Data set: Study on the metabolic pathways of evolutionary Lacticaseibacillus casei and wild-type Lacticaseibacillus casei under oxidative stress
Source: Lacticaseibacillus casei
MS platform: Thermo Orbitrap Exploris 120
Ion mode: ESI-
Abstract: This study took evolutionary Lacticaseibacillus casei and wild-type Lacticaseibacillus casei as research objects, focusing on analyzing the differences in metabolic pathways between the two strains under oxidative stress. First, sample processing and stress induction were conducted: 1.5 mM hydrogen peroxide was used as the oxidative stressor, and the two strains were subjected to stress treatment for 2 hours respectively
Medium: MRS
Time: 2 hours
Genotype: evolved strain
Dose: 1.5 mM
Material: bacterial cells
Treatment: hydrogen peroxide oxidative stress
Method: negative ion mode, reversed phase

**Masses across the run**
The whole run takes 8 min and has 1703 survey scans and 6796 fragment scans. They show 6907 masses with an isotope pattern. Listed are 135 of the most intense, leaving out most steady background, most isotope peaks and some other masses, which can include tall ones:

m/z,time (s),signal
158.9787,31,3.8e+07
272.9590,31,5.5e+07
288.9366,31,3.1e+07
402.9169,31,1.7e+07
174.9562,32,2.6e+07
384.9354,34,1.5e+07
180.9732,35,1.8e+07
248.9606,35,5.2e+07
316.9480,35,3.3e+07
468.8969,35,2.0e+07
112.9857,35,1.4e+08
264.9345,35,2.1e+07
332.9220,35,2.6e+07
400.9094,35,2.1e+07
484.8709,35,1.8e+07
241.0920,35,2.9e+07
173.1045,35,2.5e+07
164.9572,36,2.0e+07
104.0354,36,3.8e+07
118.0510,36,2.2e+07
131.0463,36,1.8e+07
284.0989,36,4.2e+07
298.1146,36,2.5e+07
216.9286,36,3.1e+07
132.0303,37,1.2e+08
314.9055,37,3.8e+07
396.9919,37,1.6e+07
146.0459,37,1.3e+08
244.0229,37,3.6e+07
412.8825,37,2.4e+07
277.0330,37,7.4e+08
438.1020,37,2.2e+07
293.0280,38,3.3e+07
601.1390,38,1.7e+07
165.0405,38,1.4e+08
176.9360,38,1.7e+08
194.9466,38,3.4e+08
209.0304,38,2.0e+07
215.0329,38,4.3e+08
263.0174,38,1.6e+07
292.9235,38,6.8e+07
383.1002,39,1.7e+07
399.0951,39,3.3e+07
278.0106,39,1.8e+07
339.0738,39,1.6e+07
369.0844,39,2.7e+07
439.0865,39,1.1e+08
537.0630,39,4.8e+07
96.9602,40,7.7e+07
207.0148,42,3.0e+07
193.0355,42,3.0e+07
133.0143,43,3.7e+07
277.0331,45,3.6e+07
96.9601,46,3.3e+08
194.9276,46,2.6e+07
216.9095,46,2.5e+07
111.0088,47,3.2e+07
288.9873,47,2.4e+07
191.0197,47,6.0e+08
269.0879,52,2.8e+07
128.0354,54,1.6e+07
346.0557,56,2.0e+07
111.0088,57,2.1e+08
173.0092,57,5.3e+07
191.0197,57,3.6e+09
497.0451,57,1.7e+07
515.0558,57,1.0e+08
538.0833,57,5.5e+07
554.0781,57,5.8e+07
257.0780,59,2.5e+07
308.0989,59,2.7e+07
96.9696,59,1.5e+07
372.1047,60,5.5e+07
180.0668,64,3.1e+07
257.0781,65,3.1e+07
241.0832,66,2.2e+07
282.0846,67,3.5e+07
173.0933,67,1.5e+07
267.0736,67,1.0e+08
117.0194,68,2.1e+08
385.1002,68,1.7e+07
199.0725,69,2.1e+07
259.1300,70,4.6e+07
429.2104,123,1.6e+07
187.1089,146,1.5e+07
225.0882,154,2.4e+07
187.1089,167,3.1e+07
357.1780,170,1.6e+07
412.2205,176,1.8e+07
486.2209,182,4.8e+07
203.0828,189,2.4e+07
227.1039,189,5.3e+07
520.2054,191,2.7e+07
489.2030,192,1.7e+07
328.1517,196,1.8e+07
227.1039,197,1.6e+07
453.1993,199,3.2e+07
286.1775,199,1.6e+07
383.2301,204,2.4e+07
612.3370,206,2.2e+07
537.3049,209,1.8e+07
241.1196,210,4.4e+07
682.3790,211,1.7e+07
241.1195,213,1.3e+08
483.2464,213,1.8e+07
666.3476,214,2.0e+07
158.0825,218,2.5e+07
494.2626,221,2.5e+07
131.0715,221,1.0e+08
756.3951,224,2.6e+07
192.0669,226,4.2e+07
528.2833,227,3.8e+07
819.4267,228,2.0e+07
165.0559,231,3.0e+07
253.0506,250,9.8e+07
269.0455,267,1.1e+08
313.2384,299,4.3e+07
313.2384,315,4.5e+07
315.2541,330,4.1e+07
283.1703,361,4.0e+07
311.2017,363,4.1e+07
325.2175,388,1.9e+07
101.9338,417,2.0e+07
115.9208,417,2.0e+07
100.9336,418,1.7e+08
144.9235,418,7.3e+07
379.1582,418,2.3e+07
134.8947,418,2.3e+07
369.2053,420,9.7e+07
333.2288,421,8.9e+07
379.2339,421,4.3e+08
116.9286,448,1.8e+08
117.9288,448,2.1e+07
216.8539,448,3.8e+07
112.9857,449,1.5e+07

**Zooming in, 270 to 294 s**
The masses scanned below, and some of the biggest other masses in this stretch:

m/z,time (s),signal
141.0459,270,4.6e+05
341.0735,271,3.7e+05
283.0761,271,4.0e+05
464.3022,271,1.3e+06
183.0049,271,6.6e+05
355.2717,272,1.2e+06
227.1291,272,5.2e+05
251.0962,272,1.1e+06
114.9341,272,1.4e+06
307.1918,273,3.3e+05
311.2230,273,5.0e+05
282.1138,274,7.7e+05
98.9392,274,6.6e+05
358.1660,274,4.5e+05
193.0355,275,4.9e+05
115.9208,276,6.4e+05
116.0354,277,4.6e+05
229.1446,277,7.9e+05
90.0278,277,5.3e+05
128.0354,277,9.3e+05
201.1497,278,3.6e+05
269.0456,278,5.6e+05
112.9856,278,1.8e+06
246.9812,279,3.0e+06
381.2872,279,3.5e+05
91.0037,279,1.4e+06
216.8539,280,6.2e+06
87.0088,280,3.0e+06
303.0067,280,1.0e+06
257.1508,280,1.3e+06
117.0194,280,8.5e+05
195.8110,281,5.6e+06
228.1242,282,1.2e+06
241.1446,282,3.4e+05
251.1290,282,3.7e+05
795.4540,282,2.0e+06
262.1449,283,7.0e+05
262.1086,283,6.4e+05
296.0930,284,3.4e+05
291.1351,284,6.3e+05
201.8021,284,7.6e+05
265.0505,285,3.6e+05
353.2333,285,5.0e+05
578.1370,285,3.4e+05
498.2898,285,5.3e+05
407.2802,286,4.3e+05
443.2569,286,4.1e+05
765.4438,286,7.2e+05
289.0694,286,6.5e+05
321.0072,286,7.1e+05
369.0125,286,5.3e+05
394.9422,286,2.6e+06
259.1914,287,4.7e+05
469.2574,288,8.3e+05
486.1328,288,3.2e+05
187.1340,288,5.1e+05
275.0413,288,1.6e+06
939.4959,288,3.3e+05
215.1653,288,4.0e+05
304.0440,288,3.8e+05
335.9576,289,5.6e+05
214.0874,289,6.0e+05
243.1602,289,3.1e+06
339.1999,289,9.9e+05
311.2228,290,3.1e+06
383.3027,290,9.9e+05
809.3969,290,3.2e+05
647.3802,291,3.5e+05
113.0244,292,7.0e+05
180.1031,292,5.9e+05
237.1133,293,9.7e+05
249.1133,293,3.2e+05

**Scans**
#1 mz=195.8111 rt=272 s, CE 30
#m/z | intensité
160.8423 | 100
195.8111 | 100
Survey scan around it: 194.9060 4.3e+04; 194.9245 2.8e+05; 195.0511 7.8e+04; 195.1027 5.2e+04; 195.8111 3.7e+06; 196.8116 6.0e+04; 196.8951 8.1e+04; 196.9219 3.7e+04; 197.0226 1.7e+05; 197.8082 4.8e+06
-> Likely inorganic or metal-containing ion. This scan alone may not settle the call. Confidence 0.75.

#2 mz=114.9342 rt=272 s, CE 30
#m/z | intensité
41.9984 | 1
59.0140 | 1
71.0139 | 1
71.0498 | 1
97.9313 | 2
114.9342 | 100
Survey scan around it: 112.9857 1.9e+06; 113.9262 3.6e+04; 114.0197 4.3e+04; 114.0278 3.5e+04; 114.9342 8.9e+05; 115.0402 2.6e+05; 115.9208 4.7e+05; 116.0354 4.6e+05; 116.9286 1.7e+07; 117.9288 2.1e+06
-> No confident match or formula.

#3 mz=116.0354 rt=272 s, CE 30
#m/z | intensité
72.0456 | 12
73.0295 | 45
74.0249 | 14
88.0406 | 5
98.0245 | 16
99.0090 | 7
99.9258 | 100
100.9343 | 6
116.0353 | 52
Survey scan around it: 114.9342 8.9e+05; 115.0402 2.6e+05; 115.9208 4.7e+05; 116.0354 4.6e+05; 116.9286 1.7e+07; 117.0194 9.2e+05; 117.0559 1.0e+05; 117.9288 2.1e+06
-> Likely formula C4H7NO3 ([M-H]-, ion C4H6NO3-). The spectrum may be mixed.

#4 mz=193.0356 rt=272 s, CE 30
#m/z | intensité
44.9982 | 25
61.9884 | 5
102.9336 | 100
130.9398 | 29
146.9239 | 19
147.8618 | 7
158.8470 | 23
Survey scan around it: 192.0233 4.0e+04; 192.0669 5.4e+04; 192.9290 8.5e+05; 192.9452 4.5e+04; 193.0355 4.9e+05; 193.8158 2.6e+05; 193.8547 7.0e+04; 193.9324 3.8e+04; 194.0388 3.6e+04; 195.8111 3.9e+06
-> Tentative composition C6H9O7-. This spectrum alone may not be enough to confirm it. Much of the strong signal is not assigned to this ion. The spectrum may be mixed.

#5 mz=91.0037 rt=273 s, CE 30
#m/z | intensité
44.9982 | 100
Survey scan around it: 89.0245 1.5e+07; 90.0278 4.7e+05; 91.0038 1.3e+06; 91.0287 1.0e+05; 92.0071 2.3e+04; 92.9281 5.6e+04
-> Composition C2H3O4-; not identified further. This scan alone may not settle the call. Confidence 0.94.

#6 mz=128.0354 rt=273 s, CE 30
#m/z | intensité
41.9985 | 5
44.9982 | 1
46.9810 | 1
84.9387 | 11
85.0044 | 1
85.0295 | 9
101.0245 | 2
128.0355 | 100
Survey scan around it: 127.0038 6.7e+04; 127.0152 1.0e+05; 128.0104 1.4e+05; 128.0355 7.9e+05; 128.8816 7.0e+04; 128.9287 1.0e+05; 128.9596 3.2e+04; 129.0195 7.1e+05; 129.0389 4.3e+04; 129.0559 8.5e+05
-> Composition C5H6NO3-; not identified further. Confidence 0.98.

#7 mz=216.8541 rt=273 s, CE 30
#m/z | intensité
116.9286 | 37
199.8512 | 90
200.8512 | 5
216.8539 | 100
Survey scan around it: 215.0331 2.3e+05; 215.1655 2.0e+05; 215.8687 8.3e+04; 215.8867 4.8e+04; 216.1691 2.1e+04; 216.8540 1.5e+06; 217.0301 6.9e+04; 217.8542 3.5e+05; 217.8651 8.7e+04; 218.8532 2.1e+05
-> Likely inorganic or metal-containing ion. Confidence 0.80.

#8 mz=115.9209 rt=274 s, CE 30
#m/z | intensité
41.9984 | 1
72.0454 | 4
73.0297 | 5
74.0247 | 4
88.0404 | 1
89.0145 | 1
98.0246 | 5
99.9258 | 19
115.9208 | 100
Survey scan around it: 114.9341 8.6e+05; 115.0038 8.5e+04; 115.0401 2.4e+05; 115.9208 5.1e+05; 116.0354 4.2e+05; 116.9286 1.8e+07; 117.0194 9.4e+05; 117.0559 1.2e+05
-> Not annotated.

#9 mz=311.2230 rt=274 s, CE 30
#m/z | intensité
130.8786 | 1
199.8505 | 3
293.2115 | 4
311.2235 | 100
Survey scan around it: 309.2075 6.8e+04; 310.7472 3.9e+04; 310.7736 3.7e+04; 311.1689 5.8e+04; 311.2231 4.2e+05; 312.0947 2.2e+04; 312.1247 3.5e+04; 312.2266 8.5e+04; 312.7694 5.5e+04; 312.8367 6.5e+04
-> Likely formula C18H32O4 ([M-H]-, ion C18H31O4-).

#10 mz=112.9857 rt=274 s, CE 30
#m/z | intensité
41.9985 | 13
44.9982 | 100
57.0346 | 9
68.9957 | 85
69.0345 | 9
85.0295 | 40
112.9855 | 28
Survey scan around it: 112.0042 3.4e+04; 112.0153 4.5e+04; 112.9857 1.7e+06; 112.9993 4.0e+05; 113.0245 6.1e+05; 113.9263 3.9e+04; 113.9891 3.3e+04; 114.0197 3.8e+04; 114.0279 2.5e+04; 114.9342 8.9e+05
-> Composition C2F3O2-; not identified further.

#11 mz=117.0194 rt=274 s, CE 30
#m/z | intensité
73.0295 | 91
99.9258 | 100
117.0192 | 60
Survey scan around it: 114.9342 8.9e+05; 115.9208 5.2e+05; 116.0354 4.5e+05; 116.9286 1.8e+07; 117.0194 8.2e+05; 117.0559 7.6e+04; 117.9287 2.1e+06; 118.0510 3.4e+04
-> Composition C4H5O4-; not identified further. The spectrum may be mixed.

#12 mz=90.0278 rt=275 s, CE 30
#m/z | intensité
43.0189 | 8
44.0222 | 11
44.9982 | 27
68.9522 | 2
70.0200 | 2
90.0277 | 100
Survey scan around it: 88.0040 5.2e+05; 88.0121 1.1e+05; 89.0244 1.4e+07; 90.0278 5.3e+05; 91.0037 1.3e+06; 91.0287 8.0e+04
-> Composition C3H5O3-; not identified further. The selected precursor is its M+1 isotope peak. Confidence 0.98.

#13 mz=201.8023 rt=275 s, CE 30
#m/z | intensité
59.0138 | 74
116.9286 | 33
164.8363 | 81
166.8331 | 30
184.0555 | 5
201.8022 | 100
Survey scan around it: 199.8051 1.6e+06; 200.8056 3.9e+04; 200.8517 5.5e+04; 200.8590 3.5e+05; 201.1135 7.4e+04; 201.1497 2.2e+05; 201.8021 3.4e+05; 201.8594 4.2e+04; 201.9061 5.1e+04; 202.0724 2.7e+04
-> Likely inorganic or metal-containing ion. Confidence 0.80. The spectrum may be mixed.

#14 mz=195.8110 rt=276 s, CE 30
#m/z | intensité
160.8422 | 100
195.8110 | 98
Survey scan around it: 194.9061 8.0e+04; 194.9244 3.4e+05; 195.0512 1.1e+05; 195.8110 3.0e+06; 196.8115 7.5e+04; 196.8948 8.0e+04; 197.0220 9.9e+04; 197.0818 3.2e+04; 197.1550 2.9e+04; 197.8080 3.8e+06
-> Likely inorganic or metal-containing ion. Confidence 0.65.

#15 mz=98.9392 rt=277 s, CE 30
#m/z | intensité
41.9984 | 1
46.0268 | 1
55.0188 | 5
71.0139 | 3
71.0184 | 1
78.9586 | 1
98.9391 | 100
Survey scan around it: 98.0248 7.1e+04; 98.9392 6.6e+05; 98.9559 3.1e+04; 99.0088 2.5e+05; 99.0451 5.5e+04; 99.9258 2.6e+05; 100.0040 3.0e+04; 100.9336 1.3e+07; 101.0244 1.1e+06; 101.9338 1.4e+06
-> Unknown.

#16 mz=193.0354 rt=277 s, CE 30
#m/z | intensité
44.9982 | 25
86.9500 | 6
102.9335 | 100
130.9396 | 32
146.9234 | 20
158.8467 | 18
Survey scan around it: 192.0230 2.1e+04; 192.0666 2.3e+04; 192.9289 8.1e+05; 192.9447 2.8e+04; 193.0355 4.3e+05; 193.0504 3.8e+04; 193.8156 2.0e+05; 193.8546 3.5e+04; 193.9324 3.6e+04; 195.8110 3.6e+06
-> Tentative composition C6H9O7-. This spectrum alone may not be enough to confirm it. Much of the strong signal is not assigned to this ion. The spectrum may be mixed.

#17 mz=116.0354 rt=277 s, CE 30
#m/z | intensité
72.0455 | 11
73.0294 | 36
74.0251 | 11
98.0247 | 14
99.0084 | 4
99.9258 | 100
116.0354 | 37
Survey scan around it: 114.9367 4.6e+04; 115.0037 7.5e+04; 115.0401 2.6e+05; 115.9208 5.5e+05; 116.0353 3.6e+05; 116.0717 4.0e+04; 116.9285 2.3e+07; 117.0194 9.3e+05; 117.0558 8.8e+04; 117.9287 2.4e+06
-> Likely formula C4H7NO3 ([M-H]-, ion C4H6NO3-). The spectrum may be mixed.

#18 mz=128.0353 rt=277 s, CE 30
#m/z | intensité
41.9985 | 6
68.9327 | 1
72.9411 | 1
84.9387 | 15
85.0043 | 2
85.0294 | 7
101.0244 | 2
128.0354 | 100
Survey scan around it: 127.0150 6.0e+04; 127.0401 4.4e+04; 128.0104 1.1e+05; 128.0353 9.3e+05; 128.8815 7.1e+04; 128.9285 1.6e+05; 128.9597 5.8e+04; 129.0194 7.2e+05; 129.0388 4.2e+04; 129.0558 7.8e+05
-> Composition C5H6NO3-; not identified further.

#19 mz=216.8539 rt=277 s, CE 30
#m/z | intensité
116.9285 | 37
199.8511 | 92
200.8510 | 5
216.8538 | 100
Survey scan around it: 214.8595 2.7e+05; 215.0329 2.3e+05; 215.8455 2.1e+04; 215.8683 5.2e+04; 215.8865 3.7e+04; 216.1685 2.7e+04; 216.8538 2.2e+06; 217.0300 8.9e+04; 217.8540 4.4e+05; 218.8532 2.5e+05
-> Likely inorganic or metal-containing ion. Confidence 0.80.

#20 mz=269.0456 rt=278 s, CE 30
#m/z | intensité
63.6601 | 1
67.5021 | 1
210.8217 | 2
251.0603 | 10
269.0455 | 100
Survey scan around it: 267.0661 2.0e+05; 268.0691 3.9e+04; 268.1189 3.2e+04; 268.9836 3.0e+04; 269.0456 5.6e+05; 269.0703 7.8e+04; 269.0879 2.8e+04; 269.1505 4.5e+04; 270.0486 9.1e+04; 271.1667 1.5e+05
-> Tentative composition C15H9O5-. This scan alone may not settle the call.

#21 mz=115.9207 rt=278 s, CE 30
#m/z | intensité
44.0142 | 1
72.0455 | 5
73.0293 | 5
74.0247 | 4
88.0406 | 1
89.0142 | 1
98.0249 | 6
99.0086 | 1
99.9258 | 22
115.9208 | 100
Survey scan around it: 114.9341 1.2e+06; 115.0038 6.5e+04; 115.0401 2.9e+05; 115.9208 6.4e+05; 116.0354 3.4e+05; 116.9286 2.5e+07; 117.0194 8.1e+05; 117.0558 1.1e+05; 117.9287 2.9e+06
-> Not annotated.

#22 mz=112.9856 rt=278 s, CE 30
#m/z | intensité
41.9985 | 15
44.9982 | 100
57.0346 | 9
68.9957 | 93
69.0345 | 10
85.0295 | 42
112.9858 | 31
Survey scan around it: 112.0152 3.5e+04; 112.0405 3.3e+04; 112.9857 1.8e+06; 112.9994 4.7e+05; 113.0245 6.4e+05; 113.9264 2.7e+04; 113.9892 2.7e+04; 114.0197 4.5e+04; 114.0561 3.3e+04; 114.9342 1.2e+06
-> Composition C2F3O2-; not identified further.

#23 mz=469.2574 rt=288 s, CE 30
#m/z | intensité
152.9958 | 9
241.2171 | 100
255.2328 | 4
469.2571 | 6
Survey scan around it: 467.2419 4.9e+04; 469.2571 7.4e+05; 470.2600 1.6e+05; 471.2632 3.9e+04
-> Level 3: LPG 15:0 | C21H43O9P | [M-H]-.

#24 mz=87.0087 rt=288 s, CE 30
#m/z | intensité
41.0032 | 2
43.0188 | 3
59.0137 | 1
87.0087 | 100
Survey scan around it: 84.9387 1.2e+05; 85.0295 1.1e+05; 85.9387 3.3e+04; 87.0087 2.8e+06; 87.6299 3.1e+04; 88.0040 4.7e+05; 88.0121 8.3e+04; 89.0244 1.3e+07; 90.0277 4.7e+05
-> Composition C3H3O3-; not identified further. Confidence 1.00.

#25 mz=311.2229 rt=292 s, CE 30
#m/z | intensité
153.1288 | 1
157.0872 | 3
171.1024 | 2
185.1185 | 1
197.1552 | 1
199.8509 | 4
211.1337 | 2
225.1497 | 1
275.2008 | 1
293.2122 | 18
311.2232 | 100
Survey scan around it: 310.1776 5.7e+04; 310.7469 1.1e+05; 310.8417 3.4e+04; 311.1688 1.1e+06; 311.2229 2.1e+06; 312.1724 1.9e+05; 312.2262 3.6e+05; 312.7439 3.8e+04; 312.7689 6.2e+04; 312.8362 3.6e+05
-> Composition C18H31O4-; not identified further. Confidence 1.00. Likely class: Fatty Acyls.

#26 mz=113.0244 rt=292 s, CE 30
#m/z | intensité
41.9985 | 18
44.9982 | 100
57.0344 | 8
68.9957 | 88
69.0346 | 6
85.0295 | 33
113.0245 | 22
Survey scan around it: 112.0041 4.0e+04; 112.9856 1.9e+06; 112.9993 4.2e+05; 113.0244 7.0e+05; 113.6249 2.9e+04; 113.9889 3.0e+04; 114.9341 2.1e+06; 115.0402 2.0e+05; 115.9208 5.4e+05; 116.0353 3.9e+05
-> Composition C5H5O3-; not identified further. Confidence 0.97.

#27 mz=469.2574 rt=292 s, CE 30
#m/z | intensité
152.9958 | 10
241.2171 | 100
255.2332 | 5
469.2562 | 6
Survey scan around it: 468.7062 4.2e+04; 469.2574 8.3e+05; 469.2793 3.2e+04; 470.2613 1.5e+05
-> Lipid: LPG 15:0 (C21H43O9P, [M-H]-).

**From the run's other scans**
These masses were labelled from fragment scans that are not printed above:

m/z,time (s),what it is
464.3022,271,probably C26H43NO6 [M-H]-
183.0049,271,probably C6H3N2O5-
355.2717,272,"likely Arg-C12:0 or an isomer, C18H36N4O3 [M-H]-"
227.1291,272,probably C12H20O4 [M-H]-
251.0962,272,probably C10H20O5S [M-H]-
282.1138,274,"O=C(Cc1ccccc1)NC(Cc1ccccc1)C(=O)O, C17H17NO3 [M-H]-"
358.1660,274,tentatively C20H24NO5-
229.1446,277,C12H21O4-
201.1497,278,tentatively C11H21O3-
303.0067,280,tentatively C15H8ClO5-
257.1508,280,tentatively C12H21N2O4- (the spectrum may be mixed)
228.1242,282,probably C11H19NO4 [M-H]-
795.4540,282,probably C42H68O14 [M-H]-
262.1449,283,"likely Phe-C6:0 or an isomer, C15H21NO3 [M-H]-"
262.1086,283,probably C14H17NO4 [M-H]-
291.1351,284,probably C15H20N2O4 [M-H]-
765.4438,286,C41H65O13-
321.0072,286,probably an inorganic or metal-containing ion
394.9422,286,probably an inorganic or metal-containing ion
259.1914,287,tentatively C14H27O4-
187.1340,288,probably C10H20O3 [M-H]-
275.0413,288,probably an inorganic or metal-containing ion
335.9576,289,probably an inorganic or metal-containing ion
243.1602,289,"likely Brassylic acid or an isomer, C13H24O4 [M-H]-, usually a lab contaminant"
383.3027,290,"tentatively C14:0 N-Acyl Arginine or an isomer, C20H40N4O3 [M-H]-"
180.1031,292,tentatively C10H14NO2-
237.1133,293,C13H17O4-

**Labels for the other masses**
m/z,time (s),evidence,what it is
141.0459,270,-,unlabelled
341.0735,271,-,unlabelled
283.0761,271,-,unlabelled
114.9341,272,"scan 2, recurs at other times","unlabelled (perhaps background, or a peak's tail)"
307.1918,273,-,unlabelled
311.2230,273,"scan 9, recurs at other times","probably C18H32O4 [M-H]- (perhaps background, or a peak's tail)"
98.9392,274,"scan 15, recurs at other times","unlabelled (perhaps background, or a peak's tail)"
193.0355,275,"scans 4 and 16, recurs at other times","tentatively C6H9O7- (the spectrum may be mixed) (perhaps background, or a peak's tail)"
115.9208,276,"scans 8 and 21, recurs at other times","unlabelled (perhaps background, or a peak's tail)"
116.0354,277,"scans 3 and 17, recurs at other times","probably C4H7NO3 [M-H]- (the spectrum may be mixed) (perhaps background, or a peak's tail)"
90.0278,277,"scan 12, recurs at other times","perhaps an isotope peak of C3H5O3- (perhaps background, or a peak's tail)"
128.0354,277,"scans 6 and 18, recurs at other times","C5H6NO3- (perhaps background, or a peak's tail)"
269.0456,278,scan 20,tentatively C15H9O5-
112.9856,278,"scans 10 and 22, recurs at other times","probably C2F3O2- (perhaps background, or a peak's tail)"
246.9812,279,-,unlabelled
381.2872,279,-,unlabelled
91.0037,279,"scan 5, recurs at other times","probably C2H3O4- (perhaps background, or a peak's tail)"
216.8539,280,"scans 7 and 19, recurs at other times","probably an inorganic or metal-containing ion (perhaps background, or a peak's tail)"
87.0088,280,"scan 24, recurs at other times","C3H3O3- (perhaps background, or a peak's tail)"
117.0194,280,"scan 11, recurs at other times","probably C4H5O4- (the spectrum may be mixed) (perhaps background, or a peak's tail)"
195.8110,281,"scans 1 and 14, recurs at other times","probably an inorganic or metal-containing ion (perhaps background, or a peak's tail)"
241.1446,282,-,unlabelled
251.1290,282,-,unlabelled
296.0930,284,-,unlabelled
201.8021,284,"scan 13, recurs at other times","probably an inorganic or metal-containing ion (perhaps background, or a peak's tail)"
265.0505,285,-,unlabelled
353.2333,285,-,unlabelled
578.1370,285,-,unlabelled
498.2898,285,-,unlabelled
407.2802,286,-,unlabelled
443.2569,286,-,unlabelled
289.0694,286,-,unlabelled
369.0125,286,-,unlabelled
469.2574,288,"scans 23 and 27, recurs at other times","LPG 15:0, C21H43O9P [M-H]- (perhaps background, or a peak's tail)"
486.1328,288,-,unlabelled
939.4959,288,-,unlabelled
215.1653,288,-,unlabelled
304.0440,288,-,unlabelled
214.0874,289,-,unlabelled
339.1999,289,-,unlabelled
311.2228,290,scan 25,C18H31O4-
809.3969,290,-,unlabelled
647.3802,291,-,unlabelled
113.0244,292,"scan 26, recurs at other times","C5H5O3- (perhaps background, or a peak's tail)"
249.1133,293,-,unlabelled